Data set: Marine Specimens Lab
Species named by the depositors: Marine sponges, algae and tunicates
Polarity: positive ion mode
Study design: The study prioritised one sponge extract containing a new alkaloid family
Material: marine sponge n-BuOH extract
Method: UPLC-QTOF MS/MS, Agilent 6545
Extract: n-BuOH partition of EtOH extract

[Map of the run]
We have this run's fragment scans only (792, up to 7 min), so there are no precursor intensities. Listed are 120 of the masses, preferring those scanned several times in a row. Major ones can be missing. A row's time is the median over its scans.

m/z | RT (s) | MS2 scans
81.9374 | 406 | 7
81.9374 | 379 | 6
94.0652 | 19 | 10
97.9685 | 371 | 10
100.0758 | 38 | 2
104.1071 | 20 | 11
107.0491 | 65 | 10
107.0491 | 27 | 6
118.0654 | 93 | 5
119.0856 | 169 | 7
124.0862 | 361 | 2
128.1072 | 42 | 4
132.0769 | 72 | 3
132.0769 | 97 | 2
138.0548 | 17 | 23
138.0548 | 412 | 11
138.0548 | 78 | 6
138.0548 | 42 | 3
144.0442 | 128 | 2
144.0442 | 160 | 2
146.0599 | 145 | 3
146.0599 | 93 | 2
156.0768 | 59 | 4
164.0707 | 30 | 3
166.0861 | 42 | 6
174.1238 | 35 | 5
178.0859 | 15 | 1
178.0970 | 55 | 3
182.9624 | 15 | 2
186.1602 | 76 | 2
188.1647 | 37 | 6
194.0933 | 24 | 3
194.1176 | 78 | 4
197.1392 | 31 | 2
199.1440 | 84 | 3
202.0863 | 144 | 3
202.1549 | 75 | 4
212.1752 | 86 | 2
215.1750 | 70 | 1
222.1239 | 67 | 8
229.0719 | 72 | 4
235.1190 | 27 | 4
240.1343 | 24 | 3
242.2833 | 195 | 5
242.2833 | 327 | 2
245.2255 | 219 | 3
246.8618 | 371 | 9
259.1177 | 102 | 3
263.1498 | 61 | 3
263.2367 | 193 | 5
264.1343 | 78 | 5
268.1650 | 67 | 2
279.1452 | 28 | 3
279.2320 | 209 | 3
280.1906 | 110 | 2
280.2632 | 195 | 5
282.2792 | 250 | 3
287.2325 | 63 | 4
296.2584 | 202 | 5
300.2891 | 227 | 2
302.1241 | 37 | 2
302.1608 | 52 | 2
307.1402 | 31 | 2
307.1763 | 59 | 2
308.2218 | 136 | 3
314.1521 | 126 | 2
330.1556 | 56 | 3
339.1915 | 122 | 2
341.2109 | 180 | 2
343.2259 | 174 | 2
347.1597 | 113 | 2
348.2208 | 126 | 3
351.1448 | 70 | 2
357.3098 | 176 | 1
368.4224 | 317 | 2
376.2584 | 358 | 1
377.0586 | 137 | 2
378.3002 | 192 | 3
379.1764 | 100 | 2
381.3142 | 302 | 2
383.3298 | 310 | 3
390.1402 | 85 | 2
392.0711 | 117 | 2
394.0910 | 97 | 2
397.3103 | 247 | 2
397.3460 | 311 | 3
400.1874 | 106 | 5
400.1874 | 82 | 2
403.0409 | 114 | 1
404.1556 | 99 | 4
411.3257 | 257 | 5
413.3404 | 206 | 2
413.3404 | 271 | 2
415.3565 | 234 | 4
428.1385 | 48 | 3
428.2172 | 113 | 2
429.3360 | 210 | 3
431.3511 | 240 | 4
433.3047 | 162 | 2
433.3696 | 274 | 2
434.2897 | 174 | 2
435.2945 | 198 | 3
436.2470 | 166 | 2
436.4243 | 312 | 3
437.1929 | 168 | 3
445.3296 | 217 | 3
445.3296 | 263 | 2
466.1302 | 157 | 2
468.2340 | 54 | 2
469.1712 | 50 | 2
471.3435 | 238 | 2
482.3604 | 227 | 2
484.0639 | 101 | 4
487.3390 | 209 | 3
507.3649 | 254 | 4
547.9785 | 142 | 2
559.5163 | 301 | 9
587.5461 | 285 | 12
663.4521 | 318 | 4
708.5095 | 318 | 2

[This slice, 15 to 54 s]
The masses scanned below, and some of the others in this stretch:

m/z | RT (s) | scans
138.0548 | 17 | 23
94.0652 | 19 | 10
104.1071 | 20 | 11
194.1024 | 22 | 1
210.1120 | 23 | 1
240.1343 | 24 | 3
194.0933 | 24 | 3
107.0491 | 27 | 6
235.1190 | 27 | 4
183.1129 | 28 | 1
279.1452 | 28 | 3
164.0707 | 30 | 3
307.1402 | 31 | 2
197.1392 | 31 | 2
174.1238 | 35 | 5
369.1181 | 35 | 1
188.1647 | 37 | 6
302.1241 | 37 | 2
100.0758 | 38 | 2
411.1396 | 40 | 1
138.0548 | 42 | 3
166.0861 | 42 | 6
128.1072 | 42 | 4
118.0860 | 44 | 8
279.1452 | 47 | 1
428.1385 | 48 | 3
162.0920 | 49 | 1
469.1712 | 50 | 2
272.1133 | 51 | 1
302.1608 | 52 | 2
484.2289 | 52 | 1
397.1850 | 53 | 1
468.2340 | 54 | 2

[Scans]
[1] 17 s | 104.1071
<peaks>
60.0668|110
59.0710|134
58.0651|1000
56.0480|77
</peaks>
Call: Composition C5H14NO+; not identified further. Likely class: Organonitrogen compounds.

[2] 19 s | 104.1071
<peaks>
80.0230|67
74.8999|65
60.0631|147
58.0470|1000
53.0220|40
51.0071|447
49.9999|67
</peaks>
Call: Best ion formula, uncertain: C5H14NO+. Some main peaks are unassigned, so the spectrum may be mixed.

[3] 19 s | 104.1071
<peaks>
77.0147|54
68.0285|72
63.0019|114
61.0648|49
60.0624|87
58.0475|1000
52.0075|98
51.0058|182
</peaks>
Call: Best ion formula, uncertain: C5H14NO+. Some main peaks are unassigned, so the spectrum may be mixed.

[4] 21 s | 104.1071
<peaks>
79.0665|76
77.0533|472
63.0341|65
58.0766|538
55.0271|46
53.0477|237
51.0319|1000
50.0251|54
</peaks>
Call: Best ion formula, uncertain: C5H14NO+. A better scan would help confirm this. Some main peaks are unassigned, so the spectrum may be mixed.

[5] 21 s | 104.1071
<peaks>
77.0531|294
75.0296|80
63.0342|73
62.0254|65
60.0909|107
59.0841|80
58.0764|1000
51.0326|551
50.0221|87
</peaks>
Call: Best ion formula, uncertain: C5H14NO+. A better scan would help confirm this.

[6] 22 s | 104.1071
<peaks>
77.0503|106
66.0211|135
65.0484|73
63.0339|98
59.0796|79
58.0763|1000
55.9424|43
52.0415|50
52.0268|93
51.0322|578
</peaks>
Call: Composition C5H14NO+; not identified further. Likely class: Organonitrogen compounds. A better scan would help confirm this.

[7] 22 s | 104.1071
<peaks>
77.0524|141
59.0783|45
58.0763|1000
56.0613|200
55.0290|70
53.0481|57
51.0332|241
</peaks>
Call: Composition C5H14NO+; not identified further. Likely class: Organonitrogen compounds. A better scan would help confirm this.

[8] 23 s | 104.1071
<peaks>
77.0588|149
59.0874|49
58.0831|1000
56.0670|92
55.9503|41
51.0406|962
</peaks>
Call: Composition C5H14NO+; not identified further. A better scan would help confirm this. Some main peaks are unassigned, so the spectrum may be mixed.

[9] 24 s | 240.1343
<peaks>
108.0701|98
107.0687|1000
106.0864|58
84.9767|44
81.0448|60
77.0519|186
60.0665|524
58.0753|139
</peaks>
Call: Low-mass fragments fit 107.0687 C4H11O3+, 106.0864 C4H12NO2+, 81.0448 C4H5N2+. No confident formula. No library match.

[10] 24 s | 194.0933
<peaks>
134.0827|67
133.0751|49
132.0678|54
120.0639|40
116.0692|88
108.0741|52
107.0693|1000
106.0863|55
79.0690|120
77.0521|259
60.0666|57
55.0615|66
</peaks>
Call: Low-mass fragments fit 116.0692 C5H10NO2+, 106.0863 C4H12NO2+. No confident formula. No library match.

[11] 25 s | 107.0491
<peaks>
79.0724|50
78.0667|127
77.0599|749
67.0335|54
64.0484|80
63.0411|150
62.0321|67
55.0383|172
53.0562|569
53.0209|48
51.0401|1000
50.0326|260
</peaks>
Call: Best ion formula, uncertain: C7H7O+. Some main peaks are unassigned, so the spectrum may be mixed.

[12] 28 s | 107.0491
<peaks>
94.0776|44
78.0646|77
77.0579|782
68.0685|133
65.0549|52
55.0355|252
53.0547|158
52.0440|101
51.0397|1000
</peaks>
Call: Best ion formula, uncertain: C7H7O+. Some main peaks are unassigned, so the spectrum may be mixed.

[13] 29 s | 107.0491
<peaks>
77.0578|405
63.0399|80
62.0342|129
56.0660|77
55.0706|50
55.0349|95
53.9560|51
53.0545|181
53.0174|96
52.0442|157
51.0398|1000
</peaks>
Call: Best ion formula, uncertain: C7H7O+. Some main peaks are unassigned, so the spectrum may be mixed.

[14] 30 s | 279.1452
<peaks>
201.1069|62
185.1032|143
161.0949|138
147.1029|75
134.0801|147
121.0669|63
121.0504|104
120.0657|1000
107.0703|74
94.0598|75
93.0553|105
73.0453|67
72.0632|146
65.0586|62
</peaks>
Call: Low-mass fragments fit 134.0801 C5H12NO3+, 120.0657 C4H10NO3+, 107.0703 C4H11O3+. No confident formula. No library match.

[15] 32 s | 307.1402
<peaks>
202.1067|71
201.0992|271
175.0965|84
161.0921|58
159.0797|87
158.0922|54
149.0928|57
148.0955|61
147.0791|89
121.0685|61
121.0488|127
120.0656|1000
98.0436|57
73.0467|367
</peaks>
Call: Low-mass fragments fit 148.0955 C6H14NO3+, 120.0656 C4H10NO3+. No confident formula. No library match.

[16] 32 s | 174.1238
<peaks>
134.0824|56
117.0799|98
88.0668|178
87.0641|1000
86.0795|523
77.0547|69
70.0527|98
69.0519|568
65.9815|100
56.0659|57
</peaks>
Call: Best ion formula, uncertain: C7H16N3O2+. A better scan would help confirm this. Some main peaks are unassigned, so the spectrum may be mixed.

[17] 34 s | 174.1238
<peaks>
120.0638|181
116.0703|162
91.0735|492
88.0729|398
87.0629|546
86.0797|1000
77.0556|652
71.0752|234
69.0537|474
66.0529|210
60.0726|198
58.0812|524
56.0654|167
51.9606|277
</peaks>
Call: Best ion formula, uncertain: C7H16N3O2+. A better scan would help confirm this. Some main peaks are unassigned, so the spectrum may be mixed.

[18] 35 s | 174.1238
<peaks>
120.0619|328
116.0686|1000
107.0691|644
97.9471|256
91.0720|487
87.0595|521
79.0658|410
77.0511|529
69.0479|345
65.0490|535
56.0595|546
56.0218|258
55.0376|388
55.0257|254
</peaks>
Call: Best ion formula, uncertain: C7H16N3O2+. A better scan would help confirm this. Some main peaks are unassigned, so the spectrum may be mixed.

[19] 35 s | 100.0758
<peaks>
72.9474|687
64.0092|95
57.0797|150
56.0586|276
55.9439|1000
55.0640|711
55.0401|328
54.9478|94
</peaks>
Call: Best ion formula, uncertain: C5H10NO+. Some main peaks are unassigned, so the spectrum may be mixed.

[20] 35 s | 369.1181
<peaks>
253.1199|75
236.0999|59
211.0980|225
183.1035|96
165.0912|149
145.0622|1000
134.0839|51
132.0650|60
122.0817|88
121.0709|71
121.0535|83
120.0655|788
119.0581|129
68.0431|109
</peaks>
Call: Low-mass fragments fit 132.0650 C5H10NO3+, 120.0655 C4H10NO3+. Ranked ion formulas (unconfirmed): C18H17N4O5+, score 0.20. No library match.

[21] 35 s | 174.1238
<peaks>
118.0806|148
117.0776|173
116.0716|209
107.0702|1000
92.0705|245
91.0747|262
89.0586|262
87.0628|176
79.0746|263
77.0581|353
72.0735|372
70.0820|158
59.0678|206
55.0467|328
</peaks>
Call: Best ion formula, uncertain: C7H16N3O2+. A better scan would help confirm this.

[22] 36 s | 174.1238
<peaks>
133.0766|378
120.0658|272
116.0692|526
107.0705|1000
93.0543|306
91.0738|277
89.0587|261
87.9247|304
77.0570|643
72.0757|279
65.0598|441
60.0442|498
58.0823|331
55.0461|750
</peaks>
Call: Best ion formula, uncertain: C7H16N3O2+. A better scan would help confirm this. Some main peaks are unassigned, so the spectrum may be mixed.

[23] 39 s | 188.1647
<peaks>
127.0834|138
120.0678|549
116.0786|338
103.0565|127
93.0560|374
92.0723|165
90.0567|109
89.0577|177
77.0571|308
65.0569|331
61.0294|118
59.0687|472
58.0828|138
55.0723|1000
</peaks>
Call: Composition C10H22NO2+; not identified further. A better scan would help confirm this. Some main peaks are unassigned, so the spectrum may be mixed.

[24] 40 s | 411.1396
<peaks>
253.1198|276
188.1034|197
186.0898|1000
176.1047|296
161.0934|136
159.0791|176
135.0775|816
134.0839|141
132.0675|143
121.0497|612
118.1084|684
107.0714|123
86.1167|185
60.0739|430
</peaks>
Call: No confident formula. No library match.

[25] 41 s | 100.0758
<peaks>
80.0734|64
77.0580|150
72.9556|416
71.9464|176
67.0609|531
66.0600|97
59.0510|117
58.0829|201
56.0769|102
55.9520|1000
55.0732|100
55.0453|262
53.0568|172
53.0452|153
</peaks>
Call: Composition C5H10NO+; not identified further. A better scan would help confirm this. Some main peaks are unassigned, so the spectrum may be mixed.

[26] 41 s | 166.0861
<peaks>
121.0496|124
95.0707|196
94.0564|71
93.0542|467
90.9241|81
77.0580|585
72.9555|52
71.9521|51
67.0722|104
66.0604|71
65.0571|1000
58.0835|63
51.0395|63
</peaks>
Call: Best ion formula, uncertain: C9H12NO2+. Some main peaks are unassigned, so the spectrum may be mixed.

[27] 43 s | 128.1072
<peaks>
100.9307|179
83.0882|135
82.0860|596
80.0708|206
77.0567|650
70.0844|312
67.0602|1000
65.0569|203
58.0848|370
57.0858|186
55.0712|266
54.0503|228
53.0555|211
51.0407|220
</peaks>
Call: Best ion formula, uncertain: C7H14NO+. A better scan would help confirm this. Some main peaks are unassigned, so the spectrum may be mixed.

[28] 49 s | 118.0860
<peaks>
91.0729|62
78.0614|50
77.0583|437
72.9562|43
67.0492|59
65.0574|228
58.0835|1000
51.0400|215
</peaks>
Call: Composition C5H12NO2+; not identified further. Some main peaks are unassigned, so the spectrum may be mixed.

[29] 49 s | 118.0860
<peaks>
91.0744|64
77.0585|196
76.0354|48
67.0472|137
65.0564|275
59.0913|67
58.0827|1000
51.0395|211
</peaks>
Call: Composition C5H12NO2+; not identified further. Some main peaks are unassigned, so the spectrum may be mixed.

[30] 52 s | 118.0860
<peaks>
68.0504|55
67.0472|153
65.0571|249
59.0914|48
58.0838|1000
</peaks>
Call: Composition C5H12NO2+; not identified further. Some main peaks are unassigned, so the spectrum may be mixed.

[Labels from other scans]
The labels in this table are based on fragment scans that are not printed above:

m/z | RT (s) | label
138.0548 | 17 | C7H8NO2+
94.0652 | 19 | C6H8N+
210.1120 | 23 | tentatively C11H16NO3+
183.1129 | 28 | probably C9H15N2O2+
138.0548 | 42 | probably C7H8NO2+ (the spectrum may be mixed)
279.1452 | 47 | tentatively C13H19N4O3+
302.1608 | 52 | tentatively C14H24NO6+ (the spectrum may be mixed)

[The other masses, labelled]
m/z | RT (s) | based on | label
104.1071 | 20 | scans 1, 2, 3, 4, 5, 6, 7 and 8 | C5H14NO+
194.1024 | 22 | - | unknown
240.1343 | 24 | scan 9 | unknown
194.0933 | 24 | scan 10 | unknown
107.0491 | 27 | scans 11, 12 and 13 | tentatively C7H7O+ (the spectrum may be mixed)
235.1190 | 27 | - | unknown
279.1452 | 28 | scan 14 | unknown
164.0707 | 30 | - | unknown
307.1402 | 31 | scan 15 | unknown
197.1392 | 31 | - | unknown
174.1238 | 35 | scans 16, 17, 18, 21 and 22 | tentatively C7H16N3O2+ (the spectrum may be mixed)
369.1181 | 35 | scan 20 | unknown
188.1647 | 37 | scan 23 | probably C10H22NO2+ (the spectrum may be mixed)
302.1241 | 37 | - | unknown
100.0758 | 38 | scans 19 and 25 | tentatively C5H10NO+ (the spectrum may be mixed)
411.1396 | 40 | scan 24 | unknown
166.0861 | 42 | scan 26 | tentatively C9H12NO2+ (the spectrum may be mixed)
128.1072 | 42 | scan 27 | tentatively C7H14NO+ (the spectrum may be mixed)
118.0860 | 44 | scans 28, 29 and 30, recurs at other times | probably C5H12NO2+ (the spectrum may be mixed) (perhaps background, or a peak's tail)
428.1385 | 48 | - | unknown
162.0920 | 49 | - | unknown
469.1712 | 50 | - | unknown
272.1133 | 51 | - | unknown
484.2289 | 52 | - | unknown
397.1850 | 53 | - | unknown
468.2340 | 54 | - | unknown